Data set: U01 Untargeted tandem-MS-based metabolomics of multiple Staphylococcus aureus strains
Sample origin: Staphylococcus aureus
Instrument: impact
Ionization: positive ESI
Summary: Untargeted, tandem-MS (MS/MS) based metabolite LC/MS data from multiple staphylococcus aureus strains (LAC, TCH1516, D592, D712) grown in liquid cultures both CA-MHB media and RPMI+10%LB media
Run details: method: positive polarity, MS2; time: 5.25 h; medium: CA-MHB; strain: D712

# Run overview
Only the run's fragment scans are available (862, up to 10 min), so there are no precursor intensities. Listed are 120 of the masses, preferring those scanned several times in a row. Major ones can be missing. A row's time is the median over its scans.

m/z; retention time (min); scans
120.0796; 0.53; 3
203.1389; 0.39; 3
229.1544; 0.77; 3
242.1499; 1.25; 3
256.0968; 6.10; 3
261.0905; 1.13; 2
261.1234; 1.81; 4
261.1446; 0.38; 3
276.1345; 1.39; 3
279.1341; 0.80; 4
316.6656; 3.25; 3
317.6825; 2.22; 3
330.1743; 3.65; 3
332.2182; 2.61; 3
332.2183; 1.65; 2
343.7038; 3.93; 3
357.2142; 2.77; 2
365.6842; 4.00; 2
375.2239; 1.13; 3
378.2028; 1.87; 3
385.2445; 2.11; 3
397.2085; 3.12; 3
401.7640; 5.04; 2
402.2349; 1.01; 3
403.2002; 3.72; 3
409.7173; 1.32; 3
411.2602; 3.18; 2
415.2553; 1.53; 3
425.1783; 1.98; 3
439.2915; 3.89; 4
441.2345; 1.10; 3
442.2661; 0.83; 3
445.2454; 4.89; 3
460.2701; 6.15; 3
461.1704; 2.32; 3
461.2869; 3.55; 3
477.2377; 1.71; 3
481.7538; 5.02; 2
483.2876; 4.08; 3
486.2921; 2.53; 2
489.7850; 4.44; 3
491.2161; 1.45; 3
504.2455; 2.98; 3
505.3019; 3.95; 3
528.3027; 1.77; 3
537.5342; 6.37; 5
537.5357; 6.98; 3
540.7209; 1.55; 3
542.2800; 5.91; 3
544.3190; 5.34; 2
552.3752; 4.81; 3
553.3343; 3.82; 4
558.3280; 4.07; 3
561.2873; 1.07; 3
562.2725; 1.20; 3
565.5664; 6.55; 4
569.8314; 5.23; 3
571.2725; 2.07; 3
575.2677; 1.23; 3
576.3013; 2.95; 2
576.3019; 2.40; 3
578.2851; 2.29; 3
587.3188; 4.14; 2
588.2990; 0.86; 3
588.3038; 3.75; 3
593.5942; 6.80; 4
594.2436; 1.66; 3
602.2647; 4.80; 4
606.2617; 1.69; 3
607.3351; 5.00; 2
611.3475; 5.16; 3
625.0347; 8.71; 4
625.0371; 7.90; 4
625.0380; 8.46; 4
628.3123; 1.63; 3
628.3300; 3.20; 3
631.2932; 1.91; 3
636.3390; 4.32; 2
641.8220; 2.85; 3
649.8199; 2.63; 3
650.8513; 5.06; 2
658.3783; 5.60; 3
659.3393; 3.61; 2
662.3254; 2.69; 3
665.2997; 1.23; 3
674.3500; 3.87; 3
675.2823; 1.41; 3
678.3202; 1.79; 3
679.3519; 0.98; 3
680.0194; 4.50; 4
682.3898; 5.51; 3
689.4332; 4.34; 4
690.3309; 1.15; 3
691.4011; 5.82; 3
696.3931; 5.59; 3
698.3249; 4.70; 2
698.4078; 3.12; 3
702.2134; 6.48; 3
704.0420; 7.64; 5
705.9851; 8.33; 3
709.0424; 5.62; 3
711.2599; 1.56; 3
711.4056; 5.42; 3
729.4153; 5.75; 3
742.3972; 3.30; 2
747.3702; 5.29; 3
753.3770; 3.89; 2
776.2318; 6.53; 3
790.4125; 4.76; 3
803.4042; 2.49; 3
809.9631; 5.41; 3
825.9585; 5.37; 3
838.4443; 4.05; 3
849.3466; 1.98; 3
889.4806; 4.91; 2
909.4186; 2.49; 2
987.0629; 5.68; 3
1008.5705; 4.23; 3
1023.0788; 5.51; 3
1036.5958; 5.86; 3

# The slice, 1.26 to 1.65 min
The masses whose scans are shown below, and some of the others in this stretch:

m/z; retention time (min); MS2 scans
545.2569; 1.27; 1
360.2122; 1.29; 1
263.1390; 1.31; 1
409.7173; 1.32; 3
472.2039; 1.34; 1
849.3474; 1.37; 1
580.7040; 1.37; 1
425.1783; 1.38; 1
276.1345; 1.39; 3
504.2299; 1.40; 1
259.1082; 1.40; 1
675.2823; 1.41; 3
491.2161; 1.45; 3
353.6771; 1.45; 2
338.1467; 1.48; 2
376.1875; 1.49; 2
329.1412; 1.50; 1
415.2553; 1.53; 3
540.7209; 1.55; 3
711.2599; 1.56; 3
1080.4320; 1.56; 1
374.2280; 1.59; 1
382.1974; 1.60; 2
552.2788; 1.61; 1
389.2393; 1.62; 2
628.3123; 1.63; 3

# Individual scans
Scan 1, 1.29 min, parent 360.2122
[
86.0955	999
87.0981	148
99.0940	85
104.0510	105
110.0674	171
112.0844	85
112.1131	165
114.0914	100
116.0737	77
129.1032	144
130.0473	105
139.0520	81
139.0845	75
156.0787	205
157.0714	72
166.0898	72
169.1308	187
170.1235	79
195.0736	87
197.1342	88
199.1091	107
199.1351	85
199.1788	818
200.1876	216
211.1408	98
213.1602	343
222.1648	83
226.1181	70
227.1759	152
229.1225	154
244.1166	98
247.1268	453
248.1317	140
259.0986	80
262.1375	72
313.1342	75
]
Tentative composition C16H30N3O6+. Confidence 0.58.
Annotated peaks: 86.0955 = C5H12N+; 114.0914 = C6H12NO+; 139.0845 = C7H11N2O+; 156.0787 = C11H10N+; 199.1091 = C14H15O+; 199.1788 = C11H23N2O+; 213.1602 = C11H21N2O2+; 226.1181 = C10H16N3O3+; 227.1759 = C12H23N2O2+; 229.1225 = C15H17O2+; 244.1166 = C11H18NO5+; 247.1268 = C10H19N2O5+; 262.1375 = C10H20N3O5+ loss of C6H10O
Candidates for C16H29N3O6 [M+H]+, with the chance of each: Leu-Leu-Asp, CC(C)CC(N)C(=O)NC(CC(C)C)C(=O)NC(CC(=O)O)C(=O)O: 0.16; Ile-Leu-Asp, CCC(C)C(N)C(=O)NC(CC(C)C)C(=O)NC(CC(=O)O)C(=O)O: 0.09; Ile-Ile-Asp, CCC(C)C(N)C(=O)NC(C(=O)NC(CC(=O)O)C(=O)O)C(C)CC: 0.07; Leu-Ile-Asp, CCC(C)C(NC(=O)C(N)CC(C)C)C(=O)NC(CC(=O)O)C(=O)O: 0.04; CC(C)CC(N)C(=O)N(C)C(C(=O)NC(CC(=O)O)C(=O)O)C(C)C: 0.03; none of these: 0.61

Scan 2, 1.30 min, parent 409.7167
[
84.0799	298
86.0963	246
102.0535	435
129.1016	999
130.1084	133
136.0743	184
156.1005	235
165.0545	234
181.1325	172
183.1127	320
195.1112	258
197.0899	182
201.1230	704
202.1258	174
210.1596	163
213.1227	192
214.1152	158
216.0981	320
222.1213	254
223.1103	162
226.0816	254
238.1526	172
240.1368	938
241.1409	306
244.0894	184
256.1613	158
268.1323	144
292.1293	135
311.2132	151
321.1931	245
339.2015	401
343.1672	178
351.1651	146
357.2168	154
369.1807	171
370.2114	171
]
Low-mass fragments fit 102.0535 C4H8NO2+, 86.0963 C5H12N+, 84.0799 C5H10N+. Possible markers: 86.0963 (leucine or isoleucine immonium), 84.0799 (lysine or pipecolate immonium). Formula: undetermined. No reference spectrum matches.

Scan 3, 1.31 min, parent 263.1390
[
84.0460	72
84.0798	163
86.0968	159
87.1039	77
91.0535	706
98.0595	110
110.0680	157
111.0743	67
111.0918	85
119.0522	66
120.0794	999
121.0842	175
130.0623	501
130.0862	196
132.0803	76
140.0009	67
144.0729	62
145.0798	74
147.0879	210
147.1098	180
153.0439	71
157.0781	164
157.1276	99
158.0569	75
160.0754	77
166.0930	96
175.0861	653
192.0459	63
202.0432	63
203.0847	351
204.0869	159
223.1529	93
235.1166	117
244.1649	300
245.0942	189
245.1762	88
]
Tentative composition C14H19N2O3+. Confidence 0.60.
Annotated peaks: 84.0798 = C5H10N+; 86.0968 = C5H12N+; 91.0535 = C7H7+; 98.0595 = C5H8NO+; 111.0918 = C6H11N2+; 120.0794 = C8H10N+; 130.0862 = C6H12NO2+; 132.0803 = C9H10N+; 160.0754 = C10H10NO+; 175.0861 = C10H11N2O+ loss of C4H8O2

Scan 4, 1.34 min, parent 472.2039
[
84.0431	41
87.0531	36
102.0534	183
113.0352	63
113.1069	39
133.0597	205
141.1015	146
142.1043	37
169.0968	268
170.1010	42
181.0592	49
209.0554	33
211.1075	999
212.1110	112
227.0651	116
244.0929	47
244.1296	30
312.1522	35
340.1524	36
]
Tentative composition C19H30N5O9+. Confidence 0.59.
Annotated peaks: 84.0431 = C4H6NO+; 102.0534 = C4H8NO2+; 113.0352 = C4H5N2O2+; 133.0597 = C4H9N2O3+; 141.1015 = C7H13N2O+; 169.0968 = C8H13N2O2+; 181.0592 = C8H9N2O3+; 211.1075 = C10H15N2O3+; 227.0651 = C9H11N2O5+

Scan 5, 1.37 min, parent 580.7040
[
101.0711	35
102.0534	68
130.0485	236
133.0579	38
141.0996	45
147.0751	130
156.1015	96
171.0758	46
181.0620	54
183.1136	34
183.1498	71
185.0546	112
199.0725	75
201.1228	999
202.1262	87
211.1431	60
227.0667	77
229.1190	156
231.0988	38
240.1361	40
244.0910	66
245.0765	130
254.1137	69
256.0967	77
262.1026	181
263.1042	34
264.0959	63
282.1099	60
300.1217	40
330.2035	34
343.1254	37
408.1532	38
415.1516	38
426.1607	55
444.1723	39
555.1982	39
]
Low-mass fragments fit 147.0751 C5H11N2O3+, 102.0534 C4H8NO2+. Formula: undetermined. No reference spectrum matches.

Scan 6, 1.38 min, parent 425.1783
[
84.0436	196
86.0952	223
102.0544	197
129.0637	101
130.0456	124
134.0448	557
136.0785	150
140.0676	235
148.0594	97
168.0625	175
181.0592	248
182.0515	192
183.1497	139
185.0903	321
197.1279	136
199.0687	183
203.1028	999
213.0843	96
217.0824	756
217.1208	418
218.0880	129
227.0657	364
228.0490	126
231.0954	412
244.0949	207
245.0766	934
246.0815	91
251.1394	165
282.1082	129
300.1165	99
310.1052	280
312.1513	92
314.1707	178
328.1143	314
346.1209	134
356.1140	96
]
Low-mass fragments fit 102.0544 C4H8NO2+, 86.0952 C5H12N+. Possible markers: 86.0952 (leucine or isoleucine immonium). Formula: undetermined. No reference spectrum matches.

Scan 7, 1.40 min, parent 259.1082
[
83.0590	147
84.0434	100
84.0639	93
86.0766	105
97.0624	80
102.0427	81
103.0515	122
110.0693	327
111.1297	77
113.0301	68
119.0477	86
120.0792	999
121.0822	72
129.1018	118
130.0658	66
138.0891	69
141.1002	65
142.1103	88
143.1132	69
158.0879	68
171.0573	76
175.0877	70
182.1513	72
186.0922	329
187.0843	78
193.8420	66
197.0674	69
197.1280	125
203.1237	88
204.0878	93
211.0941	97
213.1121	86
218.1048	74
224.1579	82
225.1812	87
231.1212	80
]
C14H15N2O3+; most likely C14H14N2O3 as [M+H]+. No structure assigned. A better scan would help confirm this. Confidence 0.78.
Annotated peaks: 83.0590 = C4H7N2+; 84.0434 = C4H6NO+; 119.0477 = C8H7O+; 120.0792 = C8H10N+; 130.0658 = C9H8N+; 187.0843 = C11H11N2O+ loss of C3H4O2

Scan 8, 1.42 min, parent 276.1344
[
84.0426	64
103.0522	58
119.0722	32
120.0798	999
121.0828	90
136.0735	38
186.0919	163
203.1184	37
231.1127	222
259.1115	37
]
[M+H]+ of C14H17N3O3; a weak lead is Cyclo(S-Phe-S-Gln), NC(=O)CCC1NC(=O)C(Cc2ccccc2)NC1=O or something close to it. Confidence 0.66. Class: Carboxylic acids and derivatives.
Annotated peaks: 84.0426 = C4H6NO+; 120.0798 = C8H10N+; 186.0919 = C12H12NO+ loss of C2H6N2O2; 231.1127 = C13H15N2O2+ loss of CH3NO

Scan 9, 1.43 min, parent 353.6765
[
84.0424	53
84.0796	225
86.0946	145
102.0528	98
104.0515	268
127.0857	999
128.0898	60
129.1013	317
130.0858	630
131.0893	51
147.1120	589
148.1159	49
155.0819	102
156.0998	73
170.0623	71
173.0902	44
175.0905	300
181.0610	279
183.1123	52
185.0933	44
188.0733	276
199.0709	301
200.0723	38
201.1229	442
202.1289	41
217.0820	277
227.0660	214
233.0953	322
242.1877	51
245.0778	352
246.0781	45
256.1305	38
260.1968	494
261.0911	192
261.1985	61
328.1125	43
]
Low-mass fragments fit 86.0946 C5H12N+, 84.0796 C5H10N+. Possible markers: 84.0796 (lysine or pipecolate immonium). Formula: undetermined. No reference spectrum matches.

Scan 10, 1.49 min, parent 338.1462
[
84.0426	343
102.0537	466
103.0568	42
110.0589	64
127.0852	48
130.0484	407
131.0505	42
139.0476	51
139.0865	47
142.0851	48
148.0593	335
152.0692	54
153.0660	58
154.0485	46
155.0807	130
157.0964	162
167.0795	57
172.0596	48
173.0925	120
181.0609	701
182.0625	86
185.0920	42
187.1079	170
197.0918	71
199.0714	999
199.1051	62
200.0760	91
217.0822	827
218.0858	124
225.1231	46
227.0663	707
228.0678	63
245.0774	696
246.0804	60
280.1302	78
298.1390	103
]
Low-mass fragments fit 102.0537 C4H8NO2+. Formula: undetermined. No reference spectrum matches.

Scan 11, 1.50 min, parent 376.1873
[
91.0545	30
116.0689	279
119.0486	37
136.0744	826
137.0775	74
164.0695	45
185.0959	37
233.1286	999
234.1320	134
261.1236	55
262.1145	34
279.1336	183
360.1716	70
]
[M+H]+ of C19H25N3O5; a weak lead is Pro-Tyr-Pro, O=C(NC(Cc1ccc(O)cc1)C(=O)N1CCCC1C(=O)O)C1CCCN1 or something close to it. Confidence 0.63.
Annotated peaks: 116.0689 = C5H10NO2+; 136.0744 = C8H10NO+; 164.0695 = C9H10NO2+; 233.1286 = C13H17N2O2+; 261.1236 = C14H17N2O3+; 279.1336 = C14H19N2O4+ loss of C5H7NO

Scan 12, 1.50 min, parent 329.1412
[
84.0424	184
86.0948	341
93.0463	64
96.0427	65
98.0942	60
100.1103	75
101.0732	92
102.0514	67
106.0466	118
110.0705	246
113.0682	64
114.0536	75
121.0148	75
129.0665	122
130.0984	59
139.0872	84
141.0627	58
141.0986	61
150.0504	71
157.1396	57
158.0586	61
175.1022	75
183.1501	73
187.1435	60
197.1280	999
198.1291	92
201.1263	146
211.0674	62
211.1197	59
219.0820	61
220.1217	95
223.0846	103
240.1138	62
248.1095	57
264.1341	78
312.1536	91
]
Low-mass fragments fit 139.0872 C7H11N2O+, 100.1103 C6H14N+, 86.0948 C5H12N+. Possible markers: 86.0948 (leucine or isoleucine immonium). Formula: undetermined. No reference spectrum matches.

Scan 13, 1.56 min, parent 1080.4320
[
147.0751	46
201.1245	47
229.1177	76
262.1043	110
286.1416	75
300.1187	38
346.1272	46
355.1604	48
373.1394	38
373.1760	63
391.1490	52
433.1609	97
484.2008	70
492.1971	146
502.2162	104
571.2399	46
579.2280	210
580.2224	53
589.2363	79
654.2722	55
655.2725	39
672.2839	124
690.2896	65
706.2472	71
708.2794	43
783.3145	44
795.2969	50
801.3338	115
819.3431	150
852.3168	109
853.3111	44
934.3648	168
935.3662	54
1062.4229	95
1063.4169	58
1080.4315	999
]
Neutral losses: H2O to 1062.4229, C6H10O4 to 934.3648. Low-mass fragments fit 147.0751 C5H11N2O3+. Formula: undetermined. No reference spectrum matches.

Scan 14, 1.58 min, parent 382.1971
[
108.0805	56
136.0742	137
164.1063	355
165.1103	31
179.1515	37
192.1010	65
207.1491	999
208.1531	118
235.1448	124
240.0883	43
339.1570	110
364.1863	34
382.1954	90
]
Tentative composition C18H28N3O6+. Confidence 0.69.
Annotated peaks: 108.0805 = C7H10N+; 136.0742 = C8H10NO+; 164.1063 = C10H14NO+; 192.1010 = C11H14NO2+; 207.1491 = C12H19N2O+; 235.1448 = C13H19N2O2+; 382.1954 = C18H28N3O6+ precursor

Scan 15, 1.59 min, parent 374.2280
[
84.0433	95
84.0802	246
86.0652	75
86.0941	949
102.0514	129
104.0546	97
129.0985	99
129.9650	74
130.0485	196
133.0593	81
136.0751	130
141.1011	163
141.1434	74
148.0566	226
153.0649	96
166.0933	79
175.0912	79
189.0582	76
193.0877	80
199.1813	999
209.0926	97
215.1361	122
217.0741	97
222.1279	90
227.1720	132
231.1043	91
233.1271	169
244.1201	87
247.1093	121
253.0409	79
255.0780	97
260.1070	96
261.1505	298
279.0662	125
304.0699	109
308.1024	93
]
Tentative composition C17H32N3O6+.

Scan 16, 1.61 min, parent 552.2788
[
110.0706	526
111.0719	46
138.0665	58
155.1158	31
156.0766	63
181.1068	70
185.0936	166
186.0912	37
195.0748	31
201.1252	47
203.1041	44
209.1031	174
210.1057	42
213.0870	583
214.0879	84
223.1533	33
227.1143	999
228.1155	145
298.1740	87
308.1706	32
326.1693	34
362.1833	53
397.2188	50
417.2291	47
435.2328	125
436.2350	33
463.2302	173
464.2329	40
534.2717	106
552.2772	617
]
C24H38N7O8+; most likely C24H37N7O8 as [M+H]+. No structure assigned. Confidence 0.77.
Annotated peaks: 110.0706 = C5H8N3+; 138.0665 = C6H8N3O+; 156.0766 = C6H10N3O2+; 209.1031 = C9H13N4O2+; 417.2291 = C18H33N4O7+; 435.2328 = C20H31N6O5+; 552.2772 = C24H38N7O8+ precursor

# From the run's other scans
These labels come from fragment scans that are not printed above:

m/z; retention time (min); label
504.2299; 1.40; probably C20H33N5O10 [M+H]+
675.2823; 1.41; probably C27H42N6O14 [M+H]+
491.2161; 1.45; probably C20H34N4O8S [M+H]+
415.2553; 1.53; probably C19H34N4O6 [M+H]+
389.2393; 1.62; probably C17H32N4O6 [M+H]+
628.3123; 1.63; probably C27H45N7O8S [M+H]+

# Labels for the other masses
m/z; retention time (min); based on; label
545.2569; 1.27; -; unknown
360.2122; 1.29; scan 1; tentatively C16H30N3O6+
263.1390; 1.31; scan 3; tentatively C14H19N2O3+
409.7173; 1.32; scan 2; unknown
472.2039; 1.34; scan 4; tentatively C19H30N5O9+
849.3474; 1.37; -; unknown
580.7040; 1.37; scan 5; unknown
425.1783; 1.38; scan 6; unknown
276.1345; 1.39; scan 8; tentatively Cyclo(S-Phe-S-Gln) or an isomer, C14H17N3O3 [M+H]+
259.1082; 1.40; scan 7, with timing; probably [M+H-NH3]+ of the molecule that gives 276.1345 (tentatively Cyclo(S-Phe-S-Gln) or an isomer)
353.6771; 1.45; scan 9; unknown
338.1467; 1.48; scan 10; unknown
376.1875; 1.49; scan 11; tentatively Pro-Tyr-Pro or an isomer, C19H25N3O5 [M+H]+
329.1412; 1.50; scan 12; unknown
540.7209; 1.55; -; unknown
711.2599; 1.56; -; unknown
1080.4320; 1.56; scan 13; unknown
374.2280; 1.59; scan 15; tentatively C17H32N3O6+
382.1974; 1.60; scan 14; tentatively C18H28N3O6+
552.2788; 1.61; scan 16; probably C24H37N7O8 [M+H]+

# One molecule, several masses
- At 1.39 min, 2 masses probably come from one molecule, tentatively Cyclo(S-Phe-S-Gln) or an isomer (C14H17N3O3): 276.1345 [M+H]+ and 259.1082 [M+H-NH3]+.